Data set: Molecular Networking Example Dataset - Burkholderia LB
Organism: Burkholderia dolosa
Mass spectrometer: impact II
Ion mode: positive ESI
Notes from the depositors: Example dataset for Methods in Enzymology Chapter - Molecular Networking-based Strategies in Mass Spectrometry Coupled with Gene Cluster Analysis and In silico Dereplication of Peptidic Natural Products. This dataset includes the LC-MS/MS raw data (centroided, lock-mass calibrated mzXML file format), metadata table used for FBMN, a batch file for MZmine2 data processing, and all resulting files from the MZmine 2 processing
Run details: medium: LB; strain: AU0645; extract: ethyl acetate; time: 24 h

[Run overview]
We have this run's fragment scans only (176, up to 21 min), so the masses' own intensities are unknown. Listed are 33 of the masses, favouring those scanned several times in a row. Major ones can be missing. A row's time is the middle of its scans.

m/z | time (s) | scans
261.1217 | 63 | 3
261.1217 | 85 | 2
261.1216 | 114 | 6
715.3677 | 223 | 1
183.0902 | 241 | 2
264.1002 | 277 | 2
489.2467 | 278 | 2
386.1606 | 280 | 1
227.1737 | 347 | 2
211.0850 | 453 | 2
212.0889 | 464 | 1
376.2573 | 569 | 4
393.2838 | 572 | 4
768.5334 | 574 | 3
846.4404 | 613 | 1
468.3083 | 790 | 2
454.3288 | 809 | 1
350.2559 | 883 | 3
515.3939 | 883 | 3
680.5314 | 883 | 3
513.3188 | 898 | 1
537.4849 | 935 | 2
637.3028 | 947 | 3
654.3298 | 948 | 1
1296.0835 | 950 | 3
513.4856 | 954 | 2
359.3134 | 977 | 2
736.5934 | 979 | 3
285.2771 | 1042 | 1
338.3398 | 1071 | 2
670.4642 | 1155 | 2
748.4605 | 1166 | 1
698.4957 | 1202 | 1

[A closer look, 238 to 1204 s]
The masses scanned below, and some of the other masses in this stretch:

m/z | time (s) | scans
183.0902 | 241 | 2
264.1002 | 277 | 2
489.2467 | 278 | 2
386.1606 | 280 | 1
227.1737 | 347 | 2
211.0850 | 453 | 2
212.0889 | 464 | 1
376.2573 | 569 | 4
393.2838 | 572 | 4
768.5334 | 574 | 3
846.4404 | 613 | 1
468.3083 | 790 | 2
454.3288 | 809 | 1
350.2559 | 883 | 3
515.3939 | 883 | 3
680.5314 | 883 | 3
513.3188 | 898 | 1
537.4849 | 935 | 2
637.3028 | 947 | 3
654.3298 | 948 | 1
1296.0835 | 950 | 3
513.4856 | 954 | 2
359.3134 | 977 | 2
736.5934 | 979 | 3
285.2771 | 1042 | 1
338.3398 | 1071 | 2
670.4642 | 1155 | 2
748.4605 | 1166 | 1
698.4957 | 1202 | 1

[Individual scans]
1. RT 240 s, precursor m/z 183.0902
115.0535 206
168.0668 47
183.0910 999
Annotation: [M+H]+ of C12H10N2, probably Harman, Cc1nccc2c1[nH]c1ccccc12.
Peak formulas, by exact mass: 183.0910: precursor; 115.0535: C9H7+ loss of C3H4N2
Possible structures for C12H10N2 [M+H]+ (probability): Harman, Cc1nccc2c1[nH]c1ccccc12 (0.74); not listed (0.26)

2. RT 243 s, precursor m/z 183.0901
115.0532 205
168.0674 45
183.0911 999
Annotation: [M+H]+ of C12H10N2; a weak lead is Harman, Cc1nccc2c1[nH]c1ccccc12 or something close to it.
Peak formulas, by exact mass: 183.0911: precursor; 115.0532: C9H7+ loss of C3H4N2
Possible structures for C12H10N2 [M+H]+ (probability): Harman, Cc1nccc2c1[nH]c1ccccc12 (0.47); not listed (0.53)

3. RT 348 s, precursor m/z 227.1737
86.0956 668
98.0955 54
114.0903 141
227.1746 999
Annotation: C12H23N2O2+; most likely C12H22N2O2 as [M+H]+. No structure assigned.
Peak formulas, by exact mass: 227.1746: precursor; 114.0903: C6H12NO+ loss of C6H11NO; 98.0955: C6H12N+ loss of C6H11NO2; 86.0956: C5H12N+ loss of C7H11NO2

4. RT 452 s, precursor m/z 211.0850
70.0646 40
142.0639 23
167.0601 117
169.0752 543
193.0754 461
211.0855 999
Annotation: [M+H]+ of C13H10N2O, probably 1-acetyl beta carboline, CC(=O)c1nccc2c1[nH]c1ccccc12.
Peak formulas, by exact mass: 211.0855: precursor; 193.0754: C13H9N2+ loss of H2O; 169.0752: C11H9N2+ loss of C2H2O; 167.0601: C11H7N2+ loss of C2H4O; 142.0639: C10H8N+ loss of C3H3NO
Possible structures for C13H10N2O [M+H]+ (probability): 1-acetyl beta carboline, CC(=O)c1nccc2c1[nH]c1ccccc12 (0.74); 1-(3H-benzo[e]benzimidazol-2-yl)ethanone, CC(=O)c1nc2c(ccc3ccccc32)[nH]1 (0.05); not listed (0.21)

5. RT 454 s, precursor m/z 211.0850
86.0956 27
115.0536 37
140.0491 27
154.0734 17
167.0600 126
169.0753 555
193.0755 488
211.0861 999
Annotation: [M+H]+ of C13H10N2O, probably 1-acetyl beta carboline, CC(=O)c1nccc2c1[nH]c1ccccc12.
Peak formulas, by exact mass: 211.0861: precursor; 193.0755: C13H9N2+ loss of H2O; 169.0753: C11H9N2+ loss of C2H2O; 167.0600: C11H7N2+ loss of C2H4O; 140.0491: C10H6N+ loss of C3H5NO; 115.0536: C9H7+ loss of C4H4N2O
Possible structures for C13H10N2O [M+H]+ (probability): 1-acetyl beta carboline, CC(=O)c1nccc2c1[nH]c1ccccc12 (0.74); 1-(3H-benzo[e]benzimidazol-2-yl)ethanone, CC(=O)c1nc2c(ccc3ccccc32)[nH]1 (0.05); not listed (0.21)

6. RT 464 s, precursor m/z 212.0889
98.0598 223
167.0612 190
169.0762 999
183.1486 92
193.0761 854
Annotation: Tentatively 1-acetyl beta carboline, CC(=O)c1nccc2c1[nH]c1ccccc12 (C13H10N2O, [M+H]+). The selected precursor is its M+1 isotope peak.

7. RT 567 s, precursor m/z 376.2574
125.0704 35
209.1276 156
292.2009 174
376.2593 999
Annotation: [M+H]+ of C21H33N3O3, probably CC(C)(C)C(=O)Nc1cc(NC(=O)C(C)(C)C)cc(NC(=O)C(C)(C)C)c1.
Peak formulas, by exact mass: 376.2593: precursor; 292.2009: C16H26N3O2+ (*Nc1cc(NC(=O)C(C)(C)C)cc(NC(=O)C(C)(C)C)c1); 209.1276: C11H17N2O2+ loss of C10H17NO; 125.0704: C6H9N2O+
Possible structures for C21H33N3O3 [M+H]+ (probability): CC(C)(C)C(=O)Nc1cc(NC(=O)C(C)(C)C)cc(NC(=O)C(C)(C)C)c1 (0.70); not listed (0.30)

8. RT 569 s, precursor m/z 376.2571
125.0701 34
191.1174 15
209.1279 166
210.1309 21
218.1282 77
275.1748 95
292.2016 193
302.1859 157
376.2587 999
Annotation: Tentatively CC(C)(C)C(=O)Nc1cc(NC(=O)C(C)(C)C)cc(NC(=O)C(C)(C)C)c1 (C21H33N3O3, [M+H]+).
Peak formulas, by exact mass: 376.2587: precursor; 302.1859: C17H24N3O2+ loss of C4H10O; 292.2016: C16H26N3O2+ loss of C5H8O; 275.1748: C16H23N2O2+ loss of C5H11NO; 218.1282: C12H16N3O+ loss of C9H18O2; 209.1279: C11H17N2O2+ loss of C10H17NO; 191.1174: C11H15N2O+ loss of C10H19NO2; 125.0701: C6H9N2O+
Possible structures for C21H33N3O3 [M+H]+ (probability): CC(C)(C)C(=O)Nc1cc(NC(=O)C(C)(C)C)cc(NC(=O)C(C)(C)C)c1 (0.69); not listed (0.31)

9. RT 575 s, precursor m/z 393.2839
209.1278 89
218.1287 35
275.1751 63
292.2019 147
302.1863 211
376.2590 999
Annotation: Comes out with scan 7, and together they fit one molecule, C21H33N3O3, as [M+H]+ there and [M+NH4]+ here. Tentatively CC(C)(C)C(=O)Nc1cc(NC(=O)C(C)(C)C)cc(NC(=O)C(C)(C)C)c1 (C21H33N3O3, [M+NH4]+).
Peak formulas, by exact mass: 376.2590: C21H34N3O3+ loss of NH3; 292.2019: C16H26N3O2+ loss of C5H11NO; 275.1751: C16H23N2O2+ loss of C5H14N2O; 209.1278: C11H17N2O2+ loss of C10H20N2O
Possible structures for C21H33N3O3 [M+NH4]+ (probability): CC(C)(C)C(=O)Nc1cc(NC(=O)C(C)(C)C)cc(NC(=O)C(C)(C)C)c1 (0.65); N-[3,5-bis(2-methylbutanoylamino)phenyl]-2-methylbutanamide, CCC(C)C(=O)Nc1cc(NC(=O)C(C)CC)cc(NC(=O)C(C)CC)c1 (0.05); not listed (0.30)

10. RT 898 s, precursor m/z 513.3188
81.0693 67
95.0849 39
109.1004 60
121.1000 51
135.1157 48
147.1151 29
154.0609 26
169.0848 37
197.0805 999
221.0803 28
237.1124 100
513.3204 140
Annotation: Formula candidates: C31H45O6+ 0.35. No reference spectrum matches.

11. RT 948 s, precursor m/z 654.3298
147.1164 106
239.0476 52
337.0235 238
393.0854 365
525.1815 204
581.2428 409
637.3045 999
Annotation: Tentatively CC(C)(C)c1ccc(OP2(=O)OCC3(CO2)COP(=O)(Oc2ccc(C(C)(C)C)cc2C(C)(C)C)OC3)c(C(C)(C)C)c1 (C33H50O8P2, [M+NH4]+).
Peak formulas, by exact mass: 637.3045: C33H51O8P2+ loss of NH3; 581.2428: C29H43O8P2+ loss of C4H11N; 525.1815: C25H35O8P2+ loss of C8H19N; 393.0854: C15H23O8P2+; 147.1164: C11H15+
Possible structures for C33H50O8P2 [M+NH4]+ (probability): CC(C)(C)c1ccc(OP2(=O)OCC3(CO2)COP(=O)(Oc2ccc(C(C)(C)C)cc2C(C)(C)C)OC3)c(C(C)(C)C)c1 (0.62); not listed (0.38)

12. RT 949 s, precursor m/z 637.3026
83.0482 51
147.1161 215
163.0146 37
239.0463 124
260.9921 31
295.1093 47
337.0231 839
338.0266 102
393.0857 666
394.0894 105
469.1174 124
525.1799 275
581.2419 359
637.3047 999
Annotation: Appears at about the same time as scan 11, and together they fit one molecule, C33H50O8P2, as [M+NH4]+ there and [M+H]+ here. That would make the ion C33H51O8P2+.
Peak formulas, by exact mass: 637.3047: precursor; 581.2419: C29H43O8P2+ loss of C4H8; 525.1799: C25H35O8P2+ loss of C8H16; 469.1174: C21H27O8P2+ loss of C12H24; 393.0857: C15H23O8P2+; 163.0146: C5H8O4P+; 147.1161: C11H15+; 83.0482: C5H7O+

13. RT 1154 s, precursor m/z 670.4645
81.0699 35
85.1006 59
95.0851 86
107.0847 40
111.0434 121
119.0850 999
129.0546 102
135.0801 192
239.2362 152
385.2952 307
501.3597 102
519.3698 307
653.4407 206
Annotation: Ion formula probably C40H64NO7+.
Peak formulas, by exact mass: 653.4407: C40H61O7+ loss of NH3; 519.3698: C31H51O6+ loss of C9H13NO; 501.3597: C31H49O5+ loss of C9H15NO2; 385.2952: C22H41O5+; 239.2362: C16H31O+; 135.0801: C9H11O+; 129.0546: C6H9O3+; 119.0850: C9H11+; 111.0434: C6H7O2+; 107.0847: C8H11+; 95.0851: C7H11+; 85.1006: C6H13+
Possible structures for C40H60O7 [M+NH4]+ (probability): CCCCCCCCCCCCCCCC(=O)OCC(O)C1OC(c2ccc(C)c(C)c2)OC2COC(c3ccc(C)c(C)c3)OC21 (in silico) (0.11); CCCCCCCCCCCCCCCC(=O)OC(CO)C1OC(c2ccc(C)c(C)c2)OC2COC(c3ccc(C)c(C)c3)OC21 (in silico) (0.03); not listed (0.86)

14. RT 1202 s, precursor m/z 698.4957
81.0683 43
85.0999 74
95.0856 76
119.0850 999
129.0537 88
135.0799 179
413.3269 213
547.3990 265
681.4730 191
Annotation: Ion formula probably C42H68NO7+.
Peak formulas, by exact mass: 681.4730: C42H65O7+ loss of NH3; 547.3990: C33H55O6+ loss of C9H13NO; 413.3269: C24H45O5+; 135.0799: C9H11O+; 129.0537: C6H9O3+; 119.0850: C9H11+; 95.0856: C7H11+; 85.0999: C6H13+; 81.0683: C6H9+
Possible structures for C42H64O7 [M+NH4]+ (probability): CCCCCCCCCCCCCCCCCC(=O)OCC(O)C1OC(c2ccc(C)c(C)c2)OC2COC(c3ccc(C)c(C)c3)OC21 (0.33); not listed (0.67)

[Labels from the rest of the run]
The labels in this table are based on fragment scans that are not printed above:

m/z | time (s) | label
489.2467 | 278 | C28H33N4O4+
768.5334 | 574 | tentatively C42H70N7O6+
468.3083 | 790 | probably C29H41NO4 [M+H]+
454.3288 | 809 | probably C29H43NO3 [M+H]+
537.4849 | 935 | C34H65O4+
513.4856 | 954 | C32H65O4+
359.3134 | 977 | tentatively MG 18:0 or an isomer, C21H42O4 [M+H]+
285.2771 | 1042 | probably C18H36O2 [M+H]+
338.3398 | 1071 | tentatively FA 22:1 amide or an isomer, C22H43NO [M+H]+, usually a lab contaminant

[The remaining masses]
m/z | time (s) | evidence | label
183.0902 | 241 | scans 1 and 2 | likely Harman, C12H10N2 [M+H]+
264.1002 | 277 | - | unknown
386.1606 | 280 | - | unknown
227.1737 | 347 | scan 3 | probably C12H22N2O2 [M+H]+
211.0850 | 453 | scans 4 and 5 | likely 1-acetyl beta carboline, C13H10N2O [M+H]+
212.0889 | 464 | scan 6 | perhaps an isotope peak of C13H11N2O+
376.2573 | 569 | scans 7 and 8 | likely CC(C)(C)C(=O)Nc1cc(NC(=O)C(C)(C)C)cc(NC(=O)C(C)(C)C)c1, C21H33N3O3 [M+H]+, usually a lab contaminant
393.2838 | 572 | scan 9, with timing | probably [M+NH4]+ of the molecule that gives 376.2573 (C21H33N3O3), usually a lab contaminant
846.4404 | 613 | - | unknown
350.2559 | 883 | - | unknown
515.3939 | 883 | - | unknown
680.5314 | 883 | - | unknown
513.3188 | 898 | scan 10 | unknown
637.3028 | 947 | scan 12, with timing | probably [M+H]+ of the molecule that gives 654.3298 (C33H50O8P2), usually a lab contaminant
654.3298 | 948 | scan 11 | tentatively CC(C)(C)c1ccc(OP2(=O)OCC3(CO2)COP(=O)(Oc2ccc(C(C)(C)C)cc2C(C)(C)C)OC3)c(C(C)(C)C)c1, C33H50O8P2 [M+NH4]+, usually a lab contaminant
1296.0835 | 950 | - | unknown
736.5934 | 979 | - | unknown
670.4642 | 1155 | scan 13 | tentatively C40H64NO7+
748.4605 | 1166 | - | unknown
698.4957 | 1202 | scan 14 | tentatively C42H68NO7+

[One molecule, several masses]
- At 569 s, 2 masses probably come from one molecule, likely CC(C)(C)C(=O)Nc1cc(NC(=O)C(C)(C)C)cc(NC(=O)C(C)(C)C)c1 (C21H33N3O3), usually a lab contaminant: 376.2573 [M+H]+ and 393.2838 [M+NH4]+.
- At 948 s, 2 masses probably come from one molecule, tentatively CC(C)(C)c1ccc(OP2(=O)OCC3(CO2)COP(=O)(Oc2ccc(C(C)(C)C)cc2C(C)(C)C)OC3)c(C(C)(C)C)c1 (C33H50O8P2), usually a lab contaminant: 654.3298 [M+NH4]+ and 637.3028 [M+H]+.